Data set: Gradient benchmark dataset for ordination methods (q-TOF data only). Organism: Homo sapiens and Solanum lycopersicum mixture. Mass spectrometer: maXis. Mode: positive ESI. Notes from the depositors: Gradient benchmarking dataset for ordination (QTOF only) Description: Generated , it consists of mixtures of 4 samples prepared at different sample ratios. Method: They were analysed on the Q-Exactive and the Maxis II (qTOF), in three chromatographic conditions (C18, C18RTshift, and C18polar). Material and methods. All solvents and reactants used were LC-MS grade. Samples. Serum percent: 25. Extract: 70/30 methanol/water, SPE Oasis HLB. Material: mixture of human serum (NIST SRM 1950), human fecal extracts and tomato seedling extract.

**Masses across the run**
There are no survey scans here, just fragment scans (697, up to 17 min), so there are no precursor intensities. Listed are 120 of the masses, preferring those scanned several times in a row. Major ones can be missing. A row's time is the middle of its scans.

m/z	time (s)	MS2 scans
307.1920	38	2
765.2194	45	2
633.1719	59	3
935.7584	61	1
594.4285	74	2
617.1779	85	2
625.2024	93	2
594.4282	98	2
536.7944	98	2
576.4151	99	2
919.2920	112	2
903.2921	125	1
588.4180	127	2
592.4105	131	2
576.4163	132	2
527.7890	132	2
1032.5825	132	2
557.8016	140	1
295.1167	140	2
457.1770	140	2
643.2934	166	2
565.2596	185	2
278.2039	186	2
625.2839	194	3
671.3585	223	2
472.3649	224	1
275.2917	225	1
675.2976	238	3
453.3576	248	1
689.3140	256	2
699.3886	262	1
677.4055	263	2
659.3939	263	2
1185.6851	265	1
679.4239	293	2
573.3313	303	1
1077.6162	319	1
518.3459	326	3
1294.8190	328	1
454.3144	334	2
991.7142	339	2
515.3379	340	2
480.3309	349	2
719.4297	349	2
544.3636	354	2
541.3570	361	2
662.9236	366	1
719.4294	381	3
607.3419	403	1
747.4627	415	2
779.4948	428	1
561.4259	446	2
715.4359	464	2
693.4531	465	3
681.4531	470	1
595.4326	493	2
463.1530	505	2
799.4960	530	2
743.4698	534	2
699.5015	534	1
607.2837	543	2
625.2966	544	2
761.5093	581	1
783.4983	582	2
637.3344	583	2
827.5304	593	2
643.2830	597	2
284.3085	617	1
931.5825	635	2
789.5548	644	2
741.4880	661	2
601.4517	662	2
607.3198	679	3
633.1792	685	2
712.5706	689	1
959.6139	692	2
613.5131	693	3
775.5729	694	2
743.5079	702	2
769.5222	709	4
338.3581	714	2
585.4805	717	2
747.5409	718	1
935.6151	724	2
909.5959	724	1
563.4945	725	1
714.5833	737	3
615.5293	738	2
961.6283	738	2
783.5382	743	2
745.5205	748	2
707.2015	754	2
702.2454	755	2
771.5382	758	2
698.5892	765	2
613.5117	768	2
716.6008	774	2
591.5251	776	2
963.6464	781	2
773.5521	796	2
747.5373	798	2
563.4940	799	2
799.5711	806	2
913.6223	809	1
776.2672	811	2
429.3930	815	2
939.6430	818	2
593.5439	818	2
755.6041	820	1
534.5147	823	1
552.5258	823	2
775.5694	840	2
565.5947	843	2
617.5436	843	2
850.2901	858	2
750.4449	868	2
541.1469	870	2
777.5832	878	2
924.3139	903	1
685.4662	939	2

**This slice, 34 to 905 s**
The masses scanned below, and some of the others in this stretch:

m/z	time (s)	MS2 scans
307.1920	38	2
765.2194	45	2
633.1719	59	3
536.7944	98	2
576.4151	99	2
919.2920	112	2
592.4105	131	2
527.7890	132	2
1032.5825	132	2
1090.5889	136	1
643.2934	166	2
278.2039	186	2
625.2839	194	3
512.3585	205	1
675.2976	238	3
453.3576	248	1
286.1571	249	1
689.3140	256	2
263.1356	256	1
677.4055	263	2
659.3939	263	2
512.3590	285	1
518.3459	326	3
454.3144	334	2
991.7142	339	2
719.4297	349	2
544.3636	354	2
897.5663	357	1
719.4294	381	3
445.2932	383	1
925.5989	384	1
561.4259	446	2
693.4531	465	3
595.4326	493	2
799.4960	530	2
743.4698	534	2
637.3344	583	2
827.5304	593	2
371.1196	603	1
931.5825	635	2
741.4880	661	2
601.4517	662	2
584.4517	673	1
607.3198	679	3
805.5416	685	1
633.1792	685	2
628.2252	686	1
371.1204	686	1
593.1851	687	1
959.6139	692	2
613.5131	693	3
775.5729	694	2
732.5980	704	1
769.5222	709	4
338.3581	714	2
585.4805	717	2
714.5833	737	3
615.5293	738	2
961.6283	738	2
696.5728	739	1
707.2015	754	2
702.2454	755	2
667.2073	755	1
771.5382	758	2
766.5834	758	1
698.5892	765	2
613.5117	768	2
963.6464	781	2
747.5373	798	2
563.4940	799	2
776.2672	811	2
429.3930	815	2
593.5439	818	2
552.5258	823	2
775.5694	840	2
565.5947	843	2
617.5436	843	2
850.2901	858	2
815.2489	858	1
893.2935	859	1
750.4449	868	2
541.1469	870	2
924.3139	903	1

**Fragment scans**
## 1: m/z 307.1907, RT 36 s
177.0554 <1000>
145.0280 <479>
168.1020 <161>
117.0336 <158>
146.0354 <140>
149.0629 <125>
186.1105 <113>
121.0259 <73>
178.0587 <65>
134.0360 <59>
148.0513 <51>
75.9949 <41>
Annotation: C18H27O4+; most likely C18H26O4 as [M+H]+. No structure assigned.
Possible structures for C18H26O4 [M+H]+ (probability):
  octyl (E)-3-(4-hydroxy-3-methoxyphenyl)prop-2-enoate, CCCCCCCCOC(=O)C=Cc1ccc(O)c(OC)c1, p=0.07
  2-ethylhexyl (E)-3-(4-hydroxy-3-methoxyphenyl)prop-2-enoate, CCCCC(CC)COC(=O)C=Cc1ccc(O)c(OC)c1, p=0.04
  not listed, p=0.89
Peak assignments:
  117.0336: C8H5O+ (C10H22O3 lost)
  145.0280: C9H5O2+
  177.0554: C10H9O3+ (C8H18O lost)

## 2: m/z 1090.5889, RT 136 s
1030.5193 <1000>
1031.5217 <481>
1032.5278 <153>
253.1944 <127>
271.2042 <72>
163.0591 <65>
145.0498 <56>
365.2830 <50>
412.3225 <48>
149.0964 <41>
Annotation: Ion formula probably C55H89NNaO19+.
Peak assignments:
  145.0498: C6H9O4+
  149.0964: C10H13O+
  163.0591: C6H11O5+

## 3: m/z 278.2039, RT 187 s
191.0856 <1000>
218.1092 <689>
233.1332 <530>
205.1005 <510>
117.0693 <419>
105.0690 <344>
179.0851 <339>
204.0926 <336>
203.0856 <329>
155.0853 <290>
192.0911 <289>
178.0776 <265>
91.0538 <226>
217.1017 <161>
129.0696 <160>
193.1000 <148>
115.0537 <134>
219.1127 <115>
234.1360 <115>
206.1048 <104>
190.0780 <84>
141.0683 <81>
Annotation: Probably not a sample metabolite as such: calcium adduct ion, CaC12H32NO3+.

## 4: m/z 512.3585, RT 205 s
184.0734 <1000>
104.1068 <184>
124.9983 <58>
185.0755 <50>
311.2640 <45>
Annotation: Ion formula probably C25H55NO5PS+.
Peak assignments:
  104.1068: C5H14NO+
  124.9983: C2H6O4P+

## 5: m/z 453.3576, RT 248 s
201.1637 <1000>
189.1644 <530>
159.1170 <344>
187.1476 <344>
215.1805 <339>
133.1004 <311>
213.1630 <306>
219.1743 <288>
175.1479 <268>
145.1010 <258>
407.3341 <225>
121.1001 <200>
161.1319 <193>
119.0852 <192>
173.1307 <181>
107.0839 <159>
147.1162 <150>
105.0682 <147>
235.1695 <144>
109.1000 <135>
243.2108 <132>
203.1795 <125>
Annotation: Tentatively 5beta-cholestane-3alpha,7alpha,12alpha,24,26-pentol, CC(CO)C(O)CCC(C)C1CCC2C3C(O)CC4CC(O)CCC4(C)C3CC(O)C12C or a related isomer (C27H48O5, [M+H]+). Class: Steroids and steroid derivatives.
Peak assignments:
  105.0682: C8H9+
  107.0839: C8H11+
  109.1000: C8H13+
  119.0852: C9H11+
  121.1001: C9H13+
  133.1004: C10H13+
  145.1010: C11H13+
  147.1162: C11H15+
  159.1170: C12H15+
  161.1319: C12H17+
  173.1307: C13H17+
  175.1479: C13H19+
  187.1476: C14H19+
  189.1644: C14H21+
  201.1637: C15H21+
  203.1795: C15H23+
  213.1630: C16H21+
  215.1805: C16H23+
  219.1743: C15H23O+
  235.1695: C15H23O2+
  243.2108: C18H27+

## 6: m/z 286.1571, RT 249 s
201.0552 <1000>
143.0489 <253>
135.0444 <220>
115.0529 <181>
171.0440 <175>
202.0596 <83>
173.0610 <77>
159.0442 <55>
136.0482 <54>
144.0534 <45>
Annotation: Ion formula probably C16H20N3O2+.
Peak assignments:
  115.0529: C9H7+ (C7H13N3O2 lost)
  135.0444: C8H7O2+ (C8H13N3 lost)
  143.0489: C10H7O+ (C6H13N3O lost)
  159.0442: C10H7O2+ (C6H13N3 lost)
  171.0440: C11H7O2+ (C5H13N3 lost)
  173.0610: C11H9O2+ (C5H11N3 lost)

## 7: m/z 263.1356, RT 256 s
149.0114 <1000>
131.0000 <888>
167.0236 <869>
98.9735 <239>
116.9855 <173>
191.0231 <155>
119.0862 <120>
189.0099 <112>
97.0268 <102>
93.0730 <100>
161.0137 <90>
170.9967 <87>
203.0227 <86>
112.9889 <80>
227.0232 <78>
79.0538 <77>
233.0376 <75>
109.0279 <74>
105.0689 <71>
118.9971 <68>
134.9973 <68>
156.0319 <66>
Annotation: Reads as metal adduct ion.

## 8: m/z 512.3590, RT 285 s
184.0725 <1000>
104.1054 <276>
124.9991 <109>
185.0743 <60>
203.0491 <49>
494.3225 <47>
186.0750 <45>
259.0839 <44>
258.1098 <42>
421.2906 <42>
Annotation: Ion formula probably C25H55NO5PS+.
Peak assignments:
  104.1054: C5H14NO+
  124.9991: C2H6O4P+
  184.0725: C5H15NO4P+
  421.2906: C22H46O3PS+ (C3H9NO2 lost)

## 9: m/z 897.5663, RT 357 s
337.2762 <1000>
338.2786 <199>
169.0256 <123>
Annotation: Tentatively the lipid LPE O-16:1 (C21H44NO6P, [2M+Na]+). Another ion of the same compound would help confirm this.

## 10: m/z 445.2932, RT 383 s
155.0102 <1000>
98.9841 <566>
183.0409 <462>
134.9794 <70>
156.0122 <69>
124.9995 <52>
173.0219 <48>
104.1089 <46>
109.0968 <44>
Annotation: Ion formula probably C27H41O5+. A better scan would help confirm this. Much of the strong signal is not assigned to this ion.

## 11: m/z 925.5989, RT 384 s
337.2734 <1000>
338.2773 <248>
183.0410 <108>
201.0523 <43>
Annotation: Ion formula probably C44H92N2NaO12P2+. Another ion of the same compound would help confirm this.

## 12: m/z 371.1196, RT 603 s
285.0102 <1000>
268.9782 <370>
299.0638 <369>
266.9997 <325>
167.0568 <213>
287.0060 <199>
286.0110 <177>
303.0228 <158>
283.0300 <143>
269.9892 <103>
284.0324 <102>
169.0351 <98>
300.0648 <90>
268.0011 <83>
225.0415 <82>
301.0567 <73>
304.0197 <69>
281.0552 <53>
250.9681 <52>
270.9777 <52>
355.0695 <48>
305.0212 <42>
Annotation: Reads as siloxane background ion.

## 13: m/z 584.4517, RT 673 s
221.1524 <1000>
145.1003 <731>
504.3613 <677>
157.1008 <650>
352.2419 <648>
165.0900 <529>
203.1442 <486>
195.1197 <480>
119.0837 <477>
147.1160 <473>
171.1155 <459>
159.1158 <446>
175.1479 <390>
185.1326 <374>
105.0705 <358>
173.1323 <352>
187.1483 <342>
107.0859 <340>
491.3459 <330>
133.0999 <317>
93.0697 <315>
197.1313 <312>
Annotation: Ion formula probably C40H58NO2+. A better scan would help confirm this.
Peak assignments:
  93.0697: C7H9+
  105.0705: C8H9+
  107.0859: C8H11+
  119.0837: C9H11+
  133.0999: C10H13+
  145.1003: C11H13+
  147.1160: C11H15+
  157.1008: C12H13+
  159.1158: C12H15+
  165.0900: C10H13O2+
  171.1155: C13H15+
  173.1323: C13H17+
  175.1479: C13H19+
  185.1326: C14H17+
  187.1483: C14H19+
  197.1313: C15H17+
  203.1442: C14H19O+
  221.1524: C14H21O2+
  504.3613: C37H46N+

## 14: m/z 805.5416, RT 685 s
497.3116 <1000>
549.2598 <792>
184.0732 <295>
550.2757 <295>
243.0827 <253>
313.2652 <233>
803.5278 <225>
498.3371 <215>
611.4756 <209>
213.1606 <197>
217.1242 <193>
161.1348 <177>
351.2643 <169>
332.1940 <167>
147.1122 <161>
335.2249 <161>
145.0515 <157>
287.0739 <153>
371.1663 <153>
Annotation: Ion formula probably C48H78KO7+. Another ion of the same compound would help confirm this.

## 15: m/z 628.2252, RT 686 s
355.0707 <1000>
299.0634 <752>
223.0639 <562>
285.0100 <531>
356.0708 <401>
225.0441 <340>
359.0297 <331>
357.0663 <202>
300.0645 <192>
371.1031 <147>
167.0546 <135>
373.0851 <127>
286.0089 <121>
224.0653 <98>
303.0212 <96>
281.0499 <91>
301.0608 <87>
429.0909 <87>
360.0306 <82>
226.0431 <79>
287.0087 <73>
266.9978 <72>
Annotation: Reads as siloxane background ion.

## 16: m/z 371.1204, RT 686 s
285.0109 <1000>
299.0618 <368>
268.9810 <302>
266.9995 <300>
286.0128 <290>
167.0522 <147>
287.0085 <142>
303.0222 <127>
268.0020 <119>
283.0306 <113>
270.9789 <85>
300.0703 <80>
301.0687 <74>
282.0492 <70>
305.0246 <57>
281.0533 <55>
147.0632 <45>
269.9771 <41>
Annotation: Reads as siloxane background ion.

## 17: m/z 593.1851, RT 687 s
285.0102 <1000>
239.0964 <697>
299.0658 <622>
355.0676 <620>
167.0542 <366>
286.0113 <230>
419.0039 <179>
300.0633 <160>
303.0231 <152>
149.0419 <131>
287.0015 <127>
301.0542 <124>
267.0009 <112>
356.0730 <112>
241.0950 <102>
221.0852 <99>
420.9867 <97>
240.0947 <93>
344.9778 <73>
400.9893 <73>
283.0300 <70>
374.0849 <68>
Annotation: Reads as siloxane background ion.

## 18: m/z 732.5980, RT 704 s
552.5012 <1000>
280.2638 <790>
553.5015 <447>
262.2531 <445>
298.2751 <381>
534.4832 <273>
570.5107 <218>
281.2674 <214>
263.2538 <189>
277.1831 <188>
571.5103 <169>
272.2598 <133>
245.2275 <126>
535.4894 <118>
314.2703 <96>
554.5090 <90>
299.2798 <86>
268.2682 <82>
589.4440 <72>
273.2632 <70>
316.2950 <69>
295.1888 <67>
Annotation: Ion formula probably C40H83N3O6P+.
Peak assignments:
  245.2275: C18H29+
  262.2531: C18H32N+
  272.2598: C16H34NO2+
  280.2638: C18H34NO+
  298.2751: C18H36NO2+
  316.2950: C17H38N3O2+
  553.5015: C38H65O2+

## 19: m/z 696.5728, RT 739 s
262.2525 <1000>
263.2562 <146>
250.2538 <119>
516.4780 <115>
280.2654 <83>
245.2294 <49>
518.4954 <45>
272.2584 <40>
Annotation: Ion formula probably C41H78NO7+. A better scan would help confirm this.
Peak assignments:
  250.2538: C17H32N+
  262.2525: C18H32N+
  272.2584: C16H34NO2+
  280.2654: C18H34NO+
  516.4780: C34H62NO2+ (C7H16O5 lost)
  518.4954: C34H64NO2+ (C7H14O5 lost)

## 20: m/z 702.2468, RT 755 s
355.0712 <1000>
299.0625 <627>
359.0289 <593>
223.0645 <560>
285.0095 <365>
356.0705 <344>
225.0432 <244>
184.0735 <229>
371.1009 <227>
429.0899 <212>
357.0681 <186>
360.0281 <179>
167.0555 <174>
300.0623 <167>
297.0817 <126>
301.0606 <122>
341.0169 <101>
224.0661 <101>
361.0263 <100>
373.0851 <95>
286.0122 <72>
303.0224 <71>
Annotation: Reads as siloxane background ion.

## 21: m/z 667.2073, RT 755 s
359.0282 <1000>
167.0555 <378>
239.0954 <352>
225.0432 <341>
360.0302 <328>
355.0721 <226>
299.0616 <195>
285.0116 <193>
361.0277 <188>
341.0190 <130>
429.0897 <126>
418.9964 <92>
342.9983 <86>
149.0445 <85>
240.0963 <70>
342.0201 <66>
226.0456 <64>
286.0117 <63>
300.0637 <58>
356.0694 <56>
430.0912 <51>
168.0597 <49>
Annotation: Reads as siloxane background ion.

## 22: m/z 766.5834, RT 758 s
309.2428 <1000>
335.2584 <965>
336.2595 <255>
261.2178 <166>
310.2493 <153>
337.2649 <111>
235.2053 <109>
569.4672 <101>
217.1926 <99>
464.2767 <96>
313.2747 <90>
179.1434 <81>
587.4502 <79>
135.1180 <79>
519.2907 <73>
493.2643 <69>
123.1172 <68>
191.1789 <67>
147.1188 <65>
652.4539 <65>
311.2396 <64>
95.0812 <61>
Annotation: Ion formula probably C44H81NO7P+. A better scan would help confirm this.
Peak assignments:
  123.1172: C9H15+
  135.1180: C10H15+
  179.1434: C12H19O+
  191.1789: C14H23+
  217.1926: C16H25+
  235.2053: C16H27O+
  309.2428: C19H33O3+
  311.2396: C22H31O+
  313.2747: C19H37O3+
  335.2584: C21H35O3+
  464.2767: C22H43NO7P+

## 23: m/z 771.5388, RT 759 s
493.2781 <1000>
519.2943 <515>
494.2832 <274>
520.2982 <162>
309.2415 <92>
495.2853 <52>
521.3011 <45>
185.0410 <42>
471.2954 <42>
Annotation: Ion formula probably C44H77NaO7P+. Another ion of the same compound would help confirm this.

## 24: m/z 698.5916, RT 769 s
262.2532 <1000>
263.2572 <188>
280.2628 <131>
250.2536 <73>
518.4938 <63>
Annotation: Ion formula probably C41H80NO7+.
Peak assignments:
  250.2536: C17H32N+
  262.2532: C18H32N+
  280.2628: C18H34NO+
  518.4938: C34H64NO2+ (C7H16O5 lost)

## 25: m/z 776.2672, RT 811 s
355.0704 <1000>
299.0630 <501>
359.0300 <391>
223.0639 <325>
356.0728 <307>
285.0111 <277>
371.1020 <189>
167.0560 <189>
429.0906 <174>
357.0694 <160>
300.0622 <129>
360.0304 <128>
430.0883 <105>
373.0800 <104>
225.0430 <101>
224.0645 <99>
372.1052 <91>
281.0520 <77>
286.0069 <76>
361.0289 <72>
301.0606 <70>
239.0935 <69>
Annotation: Reads as siloxane background ion. A better scan would help confirm this.

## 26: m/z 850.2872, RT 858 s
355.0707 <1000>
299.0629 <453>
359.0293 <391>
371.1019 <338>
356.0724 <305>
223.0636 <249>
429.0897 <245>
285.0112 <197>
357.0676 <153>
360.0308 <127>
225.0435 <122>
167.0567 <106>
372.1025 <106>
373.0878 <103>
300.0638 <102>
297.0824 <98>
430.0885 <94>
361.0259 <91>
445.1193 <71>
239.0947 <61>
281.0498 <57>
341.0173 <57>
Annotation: Reads as siloxane background ion.

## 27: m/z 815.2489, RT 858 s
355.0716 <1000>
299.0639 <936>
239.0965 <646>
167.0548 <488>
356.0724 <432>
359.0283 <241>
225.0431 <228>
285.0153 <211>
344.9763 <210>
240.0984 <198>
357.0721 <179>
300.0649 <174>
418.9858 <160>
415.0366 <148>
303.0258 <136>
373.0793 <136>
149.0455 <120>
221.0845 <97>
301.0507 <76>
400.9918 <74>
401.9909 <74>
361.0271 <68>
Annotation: Reads as siloxane background ion.

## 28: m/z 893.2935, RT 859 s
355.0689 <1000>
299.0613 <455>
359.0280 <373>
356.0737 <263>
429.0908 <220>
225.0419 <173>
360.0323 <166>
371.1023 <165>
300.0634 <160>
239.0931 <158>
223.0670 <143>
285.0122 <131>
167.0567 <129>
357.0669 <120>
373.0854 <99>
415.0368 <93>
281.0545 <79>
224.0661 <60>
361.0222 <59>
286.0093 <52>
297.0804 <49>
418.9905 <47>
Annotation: Reads as siloxane background ion.

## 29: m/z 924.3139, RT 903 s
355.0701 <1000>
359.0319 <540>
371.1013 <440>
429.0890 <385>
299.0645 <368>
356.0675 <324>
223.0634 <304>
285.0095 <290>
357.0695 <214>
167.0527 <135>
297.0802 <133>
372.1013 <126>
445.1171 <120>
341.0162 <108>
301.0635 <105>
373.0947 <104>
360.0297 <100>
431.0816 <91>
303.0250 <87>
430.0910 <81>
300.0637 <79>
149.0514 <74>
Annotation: Reads as siloxane background ion.

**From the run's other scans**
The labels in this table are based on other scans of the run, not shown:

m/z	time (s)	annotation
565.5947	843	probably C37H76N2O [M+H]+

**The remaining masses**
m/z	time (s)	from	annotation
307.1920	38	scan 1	probably C18H26O4 [M+H]+
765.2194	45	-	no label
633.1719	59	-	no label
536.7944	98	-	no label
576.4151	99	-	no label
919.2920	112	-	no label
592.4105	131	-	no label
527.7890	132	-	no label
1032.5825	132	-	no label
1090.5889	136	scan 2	tentatively C55H89NNaO19+
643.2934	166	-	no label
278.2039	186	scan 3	probably a calcium adduct ion
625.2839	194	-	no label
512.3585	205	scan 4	tentatively C25H55NO5PS+
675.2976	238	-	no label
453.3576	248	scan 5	tentatively 5beta-cholestane-3alpha,7alpha,12alpha,24,26-pentol or an isomer, C27H48O5 [M+H]+
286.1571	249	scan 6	tentatively C16H20N3O2+
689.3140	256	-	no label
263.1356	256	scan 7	probably a metal adduct ion
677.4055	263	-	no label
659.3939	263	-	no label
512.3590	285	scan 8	tentatively C25H55NO5PS+
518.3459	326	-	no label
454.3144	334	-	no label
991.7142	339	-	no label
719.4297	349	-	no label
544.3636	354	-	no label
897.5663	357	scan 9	tentatively LPE O-16:1, C21H44NO6P [2M+Na]+
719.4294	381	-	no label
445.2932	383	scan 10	tentatively C27H41O5+ (the spectrum may be mixed)
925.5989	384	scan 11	tentatively C44H92N2NaO12P2+
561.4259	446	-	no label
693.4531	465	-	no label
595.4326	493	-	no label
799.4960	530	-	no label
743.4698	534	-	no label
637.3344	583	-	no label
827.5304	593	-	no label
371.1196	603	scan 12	probably a siloxane background ion
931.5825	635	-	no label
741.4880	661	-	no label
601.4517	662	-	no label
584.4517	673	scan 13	tentatively C40H58NO2+
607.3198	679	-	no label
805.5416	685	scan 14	tentatively C48H78KO7+
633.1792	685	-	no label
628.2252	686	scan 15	probably a siloxane background ion
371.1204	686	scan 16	probably a siloxane background ion
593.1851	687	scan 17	probably a siloxane background ion
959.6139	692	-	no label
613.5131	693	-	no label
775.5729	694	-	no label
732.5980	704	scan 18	tentatively C40H83N3O6P+
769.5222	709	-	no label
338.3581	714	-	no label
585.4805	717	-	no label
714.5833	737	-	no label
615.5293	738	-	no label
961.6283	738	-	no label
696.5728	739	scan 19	tentatively C41H78NO7+
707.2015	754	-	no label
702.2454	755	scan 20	probably a siloxane background ion
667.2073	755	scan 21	probably a siloxane background ion
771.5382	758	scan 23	tentatively C44H77NaO7P+
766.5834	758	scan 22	tentatively C44H81NO7P+
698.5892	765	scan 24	tentatively C41H80NO7+
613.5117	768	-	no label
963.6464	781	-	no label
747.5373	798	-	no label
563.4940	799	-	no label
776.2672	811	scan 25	probably a siloxane background ion
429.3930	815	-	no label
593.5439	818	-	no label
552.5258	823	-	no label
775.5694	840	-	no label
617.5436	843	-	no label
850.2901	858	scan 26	probably a siloxane background ion
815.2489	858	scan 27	probably a siloxane background ion
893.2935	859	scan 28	probably a siloxane background ion
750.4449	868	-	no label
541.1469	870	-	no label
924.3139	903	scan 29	probably a siloxane background ion